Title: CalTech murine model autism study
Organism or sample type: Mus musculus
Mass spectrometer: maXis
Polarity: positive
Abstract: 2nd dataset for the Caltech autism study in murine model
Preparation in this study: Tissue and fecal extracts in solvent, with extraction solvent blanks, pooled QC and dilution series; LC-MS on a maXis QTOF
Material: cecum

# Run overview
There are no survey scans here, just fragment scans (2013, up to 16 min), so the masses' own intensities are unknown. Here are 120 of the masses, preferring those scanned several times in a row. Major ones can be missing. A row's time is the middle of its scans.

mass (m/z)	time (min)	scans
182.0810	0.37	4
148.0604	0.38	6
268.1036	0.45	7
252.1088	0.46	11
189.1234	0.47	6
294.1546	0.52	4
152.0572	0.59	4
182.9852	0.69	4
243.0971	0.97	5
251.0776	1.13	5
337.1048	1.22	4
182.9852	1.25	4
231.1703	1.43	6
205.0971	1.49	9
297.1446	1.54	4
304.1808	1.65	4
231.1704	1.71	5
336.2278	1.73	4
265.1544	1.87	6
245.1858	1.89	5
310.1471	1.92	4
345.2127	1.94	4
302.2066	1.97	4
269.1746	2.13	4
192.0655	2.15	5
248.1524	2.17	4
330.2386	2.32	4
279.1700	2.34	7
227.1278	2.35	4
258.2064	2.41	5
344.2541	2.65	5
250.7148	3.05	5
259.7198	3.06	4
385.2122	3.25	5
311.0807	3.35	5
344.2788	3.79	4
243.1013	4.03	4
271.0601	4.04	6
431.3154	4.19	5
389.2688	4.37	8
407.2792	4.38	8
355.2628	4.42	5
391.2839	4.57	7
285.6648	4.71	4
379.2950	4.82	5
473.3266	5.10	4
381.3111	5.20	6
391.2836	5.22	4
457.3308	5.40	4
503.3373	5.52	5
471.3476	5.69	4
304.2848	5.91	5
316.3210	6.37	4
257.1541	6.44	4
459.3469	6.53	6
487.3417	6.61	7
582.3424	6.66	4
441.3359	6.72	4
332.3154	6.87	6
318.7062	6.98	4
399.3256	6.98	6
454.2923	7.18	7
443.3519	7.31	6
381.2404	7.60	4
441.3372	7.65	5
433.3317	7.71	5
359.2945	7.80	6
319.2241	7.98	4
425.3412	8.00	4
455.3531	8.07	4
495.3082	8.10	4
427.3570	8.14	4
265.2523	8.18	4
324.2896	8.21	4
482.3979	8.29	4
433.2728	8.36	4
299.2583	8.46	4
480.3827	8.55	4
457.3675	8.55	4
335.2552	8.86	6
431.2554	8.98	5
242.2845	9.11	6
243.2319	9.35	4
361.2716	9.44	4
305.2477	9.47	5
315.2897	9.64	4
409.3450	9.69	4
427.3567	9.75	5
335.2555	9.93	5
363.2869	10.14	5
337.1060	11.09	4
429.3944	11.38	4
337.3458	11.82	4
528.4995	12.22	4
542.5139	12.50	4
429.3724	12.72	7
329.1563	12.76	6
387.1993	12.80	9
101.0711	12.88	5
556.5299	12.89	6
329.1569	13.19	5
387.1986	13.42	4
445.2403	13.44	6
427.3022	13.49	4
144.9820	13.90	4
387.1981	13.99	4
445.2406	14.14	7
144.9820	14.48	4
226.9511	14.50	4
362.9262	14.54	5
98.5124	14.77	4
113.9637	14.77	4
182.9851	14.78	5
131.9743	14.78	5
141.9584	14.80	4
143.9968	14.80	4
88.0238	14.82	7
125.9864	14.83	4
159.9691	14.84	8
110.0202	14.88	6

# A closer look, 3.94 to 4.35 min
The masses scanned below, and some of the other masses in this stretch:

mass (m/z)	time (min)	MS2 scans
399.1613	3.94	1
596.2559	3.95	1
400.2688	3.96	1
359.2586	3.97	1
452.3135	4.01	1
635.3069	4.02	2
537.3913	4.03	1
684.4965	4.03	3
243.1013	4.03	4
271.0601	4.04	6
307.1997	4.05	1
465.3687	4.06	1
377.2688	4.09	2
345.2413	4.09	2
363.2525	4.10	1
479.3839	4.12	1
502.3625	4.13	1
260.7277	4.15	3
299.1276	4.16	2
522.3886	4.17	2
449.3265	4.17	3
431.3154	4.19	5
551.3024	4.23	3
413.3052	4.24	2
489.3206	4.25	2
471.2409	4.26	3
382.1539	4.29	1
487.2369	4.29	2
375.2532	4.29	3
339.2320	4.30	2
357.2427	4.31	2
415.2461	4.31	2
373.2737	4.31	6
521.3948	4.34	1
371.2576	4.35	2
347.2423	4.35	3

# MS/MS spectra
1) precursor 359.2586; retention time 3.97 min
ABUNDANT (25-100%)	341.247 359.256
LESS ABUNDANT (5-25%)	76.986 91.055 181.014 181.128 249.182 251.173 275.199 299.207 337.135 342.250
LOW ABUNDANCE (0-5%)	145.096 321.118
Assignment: C23H35O3+; most likely C23H34O3 as [M+H]+. No structure assigned. Confidence 0.79.
Peaks: 91.055 C7H7+; 275.199 C18H27O2+; 341.247 C23H33O2+; 359.256 precursor

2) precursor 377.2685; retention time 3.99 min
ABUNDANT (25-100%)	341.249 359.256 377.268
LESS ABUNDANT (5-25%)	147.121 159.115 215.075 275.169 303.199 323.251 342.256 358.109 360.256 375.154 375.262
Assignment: Composition C23H37O4+; not identified further. Much of the strong signal is not assigned to this ion.

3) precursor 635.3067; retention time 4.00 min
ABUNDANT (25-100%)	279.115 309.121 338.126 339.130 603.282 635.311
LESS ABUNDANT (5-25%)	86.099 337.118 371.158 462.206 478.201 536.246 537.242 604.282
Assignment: Best ion formula, uncertain: C34H43N4O8+. A better scan would help confirm this. Confidence 0.66.
Candidates for C34H42N4O8 [M+H]+, with the chance of each: CCC1=C(C)C(Cc2[nH]c(C3c4[nH]c(CC5NC(=O)C(C)=C5CCO)c(C)c4C(=O)C3C(=O)OC)c(CCC(=O)O)c2C)NC1=O (in silico): 13%; none of these: 87%
Peaks: 279.115 C22H15+; 337.118 C19H17N2O4+; 338.126 C22H16N3O+; 339.130 C14H19N4O6+; 462.206 C31H28NO3+; 478.201 C31H28NO4+; 537.242 C33H33N2O5+; 603.282 C33H39N4O7+; 635.311 precursor

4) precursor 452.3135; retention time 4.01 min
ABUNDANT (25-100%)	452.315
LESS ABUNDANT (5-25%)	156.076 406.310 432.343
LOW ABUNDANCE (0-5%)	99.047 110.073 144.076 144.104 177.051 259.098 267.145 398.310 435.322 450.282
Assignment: Best ion formula, uncertain: C24H42N3O5+. A better scan would help confirm this.

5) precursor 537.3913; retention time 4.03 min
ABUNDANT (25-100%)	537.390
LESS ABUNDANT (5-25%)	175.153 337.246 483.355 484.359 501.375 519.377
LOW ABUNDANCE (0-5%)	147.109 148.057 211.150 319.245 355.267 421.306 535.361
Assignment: Composition C30H53N2O6+; not identified further.

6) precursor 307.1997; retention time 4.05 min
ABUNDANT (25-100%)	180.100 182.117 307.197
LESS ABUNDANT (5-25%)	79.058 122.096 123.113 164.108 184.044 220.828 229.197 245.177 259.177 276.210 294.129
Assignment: Fragments with one fitting formula: 122.096 C8H12N+.

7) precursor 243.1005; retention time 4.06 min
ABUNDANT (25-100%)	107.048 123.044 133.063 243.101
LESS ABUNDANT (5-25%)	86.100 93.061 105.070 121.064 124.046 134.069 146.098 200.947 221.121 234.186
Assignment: C15H15O3+; most likely C15H14O3 as [M+H]+. No structure assigned. A better scan would help confirm this. Confidence 0.85.
Candidates for C15H14O3 [M+H]+, with the chance of each: Equol, Oc1ccc(C2COc3cc(O)ccc3C2)cc1: 39%; 3-(3-hydroxyphenyl)-3,4-dihydro-2H-1-benzopyran-7-ol, Oc1cccc(C2COc3cc(O)ccc3C2)c1: 5%; none of these: 56%
Peaks: 105.070 C8H9+; 107.048 C7H7O+; 121.064 C8H9O+; 123.044 C7H7O2+; 243.101 precursor

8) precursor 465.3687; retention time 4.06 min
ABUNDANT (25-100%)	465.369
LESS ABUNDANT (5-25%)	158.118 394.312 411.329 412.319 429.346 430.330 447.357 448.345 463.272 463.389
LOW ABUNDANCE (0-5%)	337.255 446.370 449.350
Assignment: C27H49N2O4+; most likely C27H45NO4 as [M+NH4]+. No structure assigned. Confidence 0.84. Likely class: Steroids and steroid derivatives.
Peaks: 158.118 C8H16NO2+; 337.255 C24H33O+; 394.312 C27H40NO+; 412.319 C27H42NO2+; 429.346 C27H45N2O2+; 430.330 C27H44NO3+; 447.357 C27H47N2O3+; 465.369 precursor

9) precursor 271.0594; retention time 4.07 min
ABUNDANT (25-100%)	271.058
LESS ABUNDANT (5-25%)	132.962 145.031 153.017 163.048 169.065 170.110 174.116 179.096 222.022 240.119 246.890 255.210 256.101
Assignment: Best ion formula, uncertain: C15H11O5+. A better scan would help confirm this.

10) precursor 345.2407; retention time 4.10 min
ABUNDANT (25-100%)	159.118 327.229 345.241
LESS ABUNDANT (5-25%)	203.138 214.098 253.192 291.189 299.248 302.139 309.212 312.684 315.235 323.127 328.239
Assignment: Best ion formula, uncertain: C22H33O3+.

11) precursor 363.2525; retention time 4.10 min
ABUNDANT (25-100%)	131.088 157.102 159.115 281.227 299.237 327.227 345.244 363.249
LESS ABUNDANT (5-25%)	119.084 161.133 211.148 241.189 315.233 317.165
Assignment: Composition C22H35O4+; not identified further.

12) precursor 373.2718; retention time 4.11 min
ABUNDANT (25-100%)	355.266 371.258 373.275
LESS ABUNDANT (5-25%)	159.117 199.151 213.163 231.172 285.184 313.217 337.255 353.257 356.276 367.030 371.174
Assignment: Best ion formula, uncertain: C24H37O3+.

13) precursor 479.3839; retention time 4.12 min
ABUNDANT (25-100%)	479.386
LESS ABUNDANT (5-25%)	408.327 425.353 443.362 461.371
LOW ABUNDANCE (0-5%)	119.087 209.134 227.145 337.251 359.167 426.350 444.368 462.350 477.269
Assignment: Tentatively Putrescine-CA, CC(CCC(=O)NCCCCN)C1CCC2C3C(O)CC4CC(O)CCC4(C)C3CC(O)C12C or a related isomer (C28H50N2O4, [M+H]+). Confidence 0.58.
Candidates for C28H50N2O4 [M+H]+, with the chance of each: Putrescine-CA, CC(CCC(=O)NCCCCN)C1CCC2C3C(O)CC4CC(O)CCC4(C)C3CC(O)C12C: 14%; CC(CCC(=O)NCCCCN)C1CCC2C3C(O)C(O)C4CC(O)CCC4(C)C3CCC12C (in silico): 8%; CC(CCC(=O)NCCN(C)C)C1CCC2C3C(O)CC4CC(O)CCC4(C)C3CC(O)C12C: 5%; none of these: 73%
Peaks: 209.134 C16H17+; 408.327 C28H42NO+; 425.353 C28H45N2O+; 443.362 C28H47N2O2+; 461.371 C28H49N2O3+; 479.386 precursor

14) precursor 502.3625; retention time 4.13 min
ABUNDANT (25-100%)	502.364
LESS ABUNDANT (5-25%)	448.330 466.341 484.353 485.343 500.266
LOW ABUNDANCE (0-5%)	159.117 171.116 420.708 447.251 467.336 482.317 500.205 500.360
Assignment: Best ion formula, uncertain: C29H48N3O4+. Confidence 0.58.
Peaks: 159.117 C12H15+; 171.116 C13H15+; 448.330 C29H42N3O+; 466.341 C29H44N3O2+; 484.353 C29H46N3O3+; 502.364 precursor

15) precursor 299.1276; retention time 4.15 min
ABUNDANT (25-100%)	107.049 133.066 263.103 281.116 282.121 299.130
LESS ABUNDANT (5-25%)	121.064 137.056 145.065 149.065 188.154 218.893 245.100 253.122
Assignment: Neutral losses: H2O to 281.116, CH2O2 to 253.122.

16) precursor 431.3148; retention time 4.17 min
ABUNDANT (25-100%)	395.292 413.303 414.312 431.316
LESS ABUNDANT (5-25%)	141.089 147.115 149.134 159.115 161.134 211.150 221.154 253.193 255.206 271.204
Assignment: Composition C27H43O4+; not identified further. Confidence 0.98. Likely class: Steroids and steroid derivatives.
Peaks: 147.115 C11H15+; 159.115 C12H15+; 221.154 C14H21O2+; 253.193 C19H25+; 271.204 C19H27O+; 395.292 C27H39O2+; 413.303 C27H41O3+; 431.316 precursor

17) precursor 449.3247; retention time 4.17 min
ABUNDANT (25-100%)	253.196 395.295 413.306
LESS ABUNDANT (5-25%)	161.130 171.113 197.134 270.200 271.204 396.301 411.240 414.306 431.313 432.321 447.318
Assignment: Composition C27H45O5+; not identified further. Confidence 0.99. Likely class: Steroids and steroid derivatives.
Candidates for C27H46O6 [M+H-H2O]+, with the chance of each: CC(CCCC(C)C1C(O)CC2C3C(O)CC4CC(O)CCC4(C)C3CC(O)C21C)C(=O)O: 10%; none of these: 90%
Peaks: 197.134 C15H17+; 271.204 C19H27O+; 395.295 C27H39O2+; 413.306 C27H41O3+; 431.313 C27H43O4+

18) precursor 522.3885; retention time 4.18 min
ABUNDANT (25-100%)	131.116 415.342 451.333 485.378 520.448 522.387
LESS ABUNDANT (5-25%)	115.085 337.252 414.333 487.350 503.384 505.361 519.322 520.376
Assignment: Best ion formula, uncertain: C29H52N3O5+. A better scan would help confirm this.

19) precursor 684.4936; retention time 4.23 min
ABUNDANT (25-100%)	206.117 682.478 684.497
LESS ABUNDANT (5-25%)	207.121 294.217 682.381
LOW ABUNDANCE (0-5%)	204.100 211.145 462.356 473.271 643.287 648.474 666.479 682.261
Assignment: Candidate ion formulas, none certain: C36H72NNaO7P+ 0.51; C40H66N3O6+ 0.32. The first would be C36H72NO7P as [M+Na]+. If C36H72NNaO7P+: peaks explained: 666.479 C36H70NNaO6P+, 462.356 C26H49NNaO4+, 206.117 C12H16NO2+.

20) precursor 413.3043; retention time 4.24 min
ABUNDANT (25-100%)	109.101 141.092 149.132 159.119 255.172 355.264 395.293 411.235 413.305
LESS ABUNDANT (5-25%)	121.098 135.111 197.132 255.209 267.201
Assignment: Neutral losses: H2O to 395.293. Fragments with one fitting formula: 149.132 C11H17+, 109.101 C8H13+.

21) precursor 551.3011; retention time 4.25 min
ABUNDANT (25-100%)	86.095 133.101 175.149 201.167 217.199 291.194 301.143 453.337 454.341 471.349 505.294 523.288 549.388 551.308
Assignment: Neutral losses: CH2O2 to 505.294. Fragments with one fitting formula: 133.101 C10H13+.

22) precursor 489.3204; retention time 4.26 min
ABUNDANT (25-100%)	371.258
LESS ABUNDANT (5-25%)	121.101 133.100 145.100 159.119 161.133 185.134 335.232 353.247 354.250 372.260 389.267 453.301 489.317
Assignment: Composition C29H45O6+; not identified further. Confidence 0.98.
Peaks: 121.101 C9H13+; 133.100 C10H13+; 145.100 C11H13+; 161.133 C12H17+; 185.134 C14H17+; 353.247 C24H33O2+; 371.258 C24H35O3+; 389.267 C24H37O4+; 453.301 C29H41O4+; 489.317 precursor

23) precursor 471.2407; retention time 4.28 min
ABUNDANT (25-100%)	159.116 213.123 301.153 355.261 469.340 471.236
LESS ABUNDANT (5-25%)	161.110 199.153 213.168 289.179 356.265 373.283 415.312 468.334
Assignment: Best ion formula, uncertain: C24H39O7S+. A better scan would help confirm this. Much of the strong signal is not assigned to this ion.

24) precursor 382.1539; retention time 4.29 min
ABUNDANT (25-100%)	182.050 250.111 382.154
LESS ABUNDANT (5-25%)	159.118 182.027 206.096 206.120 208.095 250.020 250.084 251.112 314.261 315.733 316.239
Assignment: C16H24N5O4S+; most likely C16H23N5O4S as [M+H]+. No structure assigned. Confidence 0.75.
Candidates for C16H23N5O4S [M+H]+, with the chance of each: CSc1nc(NCC=C(C)C)c2ncn(C3OC(CO)C(O)C3O)c2n1: 38%; CSc1nc2c(NCC=C(C)C)ncnc2n1C1OC(CO)C(O)C1O: 6%; C=C(C)CCNc1nc(SC)nc2c1ncn2C1OC(CO)C(O)C1O: 6%; none of these: 50%
Peaks: 182.027 C8H8NO2S+; 206.120 C9H20NO2S+; 382.154 precursor

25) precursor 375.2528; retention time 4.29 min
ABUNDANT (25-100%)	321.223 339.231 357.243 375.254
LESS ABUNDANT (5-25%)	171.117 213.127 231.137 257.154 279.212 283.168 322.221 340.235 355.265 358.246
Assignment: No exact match. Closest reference: a known compound, CC(C=CC(=O)O)C1CCC2C3C(O)C(O)C4CC(O)CCC4(C)C3CCC12C ([M+H-H2O]+ 389.2686), shifted by -14.0157 (-CH2). Ion formula C23H35O4+. The scaffold is a hypothesis.
Peaks: 171.117 C13H15+; 213.127 C15H17O+; 231.137 C15H19O2+; 257.154 C17H21O2+; 279.212 C21H27+; 321.223 C23H29O+; 339.231 C23H31O2+; 357.243 C23H33O3+; 375.254 precursor

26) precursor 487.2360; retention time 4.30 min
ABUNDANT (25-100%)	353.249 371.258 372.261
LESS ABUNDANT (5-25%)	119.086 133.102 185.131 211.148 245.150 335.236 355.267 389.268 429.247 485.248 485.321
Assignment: C24H39O8S+; most likely C24H38O8S as [M+H]+. No structure assigned. Confidence 0.83. Likely class: Steroids and steroid derivatives.
Peaks: 119.086 C9H11+; 133.102 C10H13+; 185.131 C14H17+; 211.148 C16H19+; 353.249 C21H37O2S+; 355.267 C21H39O2S+; 371.258 C21H39O3S+; 389.268 C24H37O4+; 429.247 C22H37O8+

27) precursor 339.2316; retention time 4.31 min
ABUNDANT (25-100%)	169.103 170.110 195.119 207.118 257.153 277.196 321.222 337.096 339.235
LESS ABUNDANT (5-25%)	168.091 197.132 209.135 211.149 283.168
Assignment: Neutral losses: H2O to 321.222, C4H8 to 283.168.

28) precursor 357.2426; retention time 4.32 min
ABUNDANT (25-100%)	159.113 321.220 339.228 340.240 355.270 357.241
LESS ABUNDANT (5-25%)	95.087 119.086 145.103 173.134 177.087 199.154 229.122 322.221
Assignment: Composition C23H33O3+; not identified further.

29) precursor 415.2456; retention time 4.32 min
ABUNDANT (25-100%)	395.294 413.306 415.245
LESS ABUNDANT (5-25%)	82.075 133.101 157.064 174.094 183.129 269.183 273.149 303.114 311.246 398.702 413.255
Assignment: Composition C23H36NaO5+; not identified further. Another ion of the same compound would help confirm this.

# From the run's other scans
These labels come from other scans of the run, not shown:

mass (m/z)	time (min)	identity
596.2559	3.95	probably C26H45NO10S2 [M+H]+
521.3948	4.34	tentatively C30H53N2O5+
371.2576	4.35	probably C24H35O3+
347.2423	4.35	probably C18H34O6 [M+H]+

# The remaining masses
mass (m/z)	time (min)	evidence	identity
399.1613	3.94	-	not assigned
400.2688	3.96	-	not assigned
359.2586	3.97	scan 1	probably C23H34O3 [M+H]+
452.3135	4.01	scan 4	tentatively C24H42N3O5+
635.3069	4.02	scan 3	tentatively C34H43N4O8+
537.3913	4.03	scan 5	probably C30H53N2O6+
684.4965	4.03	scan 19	not assigned
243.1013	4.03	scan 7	probably C15H14O3 [M+H]+
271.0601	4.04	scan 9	tentatively C15H11O5+
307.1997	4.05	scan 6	not assigned
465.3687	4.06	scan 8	probably C27H45NO4 [M+NH4]+
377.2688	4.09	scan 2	probably C23H37O4+ (the spectrum may be mixed)
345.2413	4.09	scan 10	tentatively C22H33O3+
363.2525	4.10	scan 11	probably C22H35O4+
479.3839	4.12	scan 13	tentatively Putrescine-CA or an isomer, C28H50N2O4 [M+H]+
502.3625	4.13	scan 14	tentatively C29H48N3O4+
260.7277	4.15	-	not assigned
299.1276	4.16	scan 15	not assigned
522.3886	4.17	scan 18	tentatively C29H52N3O5+
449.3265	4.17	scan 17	C27H45O5+
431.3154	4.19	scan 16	C27H43O4+
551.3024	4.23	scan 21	not assigned
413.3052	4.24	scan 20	not assigned
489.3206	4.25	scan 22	C29H45O6+
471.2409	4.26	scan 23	tentatively C24H39O7S+ (the spectrum may be mixed)
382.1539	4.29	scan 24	probably C16H23N5O4S [M+H]+
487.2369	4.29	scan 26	probably C24H38O8S [M+H]+
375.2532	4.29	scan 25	C23H35O4+
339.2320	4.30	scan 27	not assigned
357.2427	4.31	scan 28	probably C23H33O3+
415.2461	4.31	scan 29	probably C23H36NaO5+
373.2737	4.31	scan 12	tentatively C24H37O3+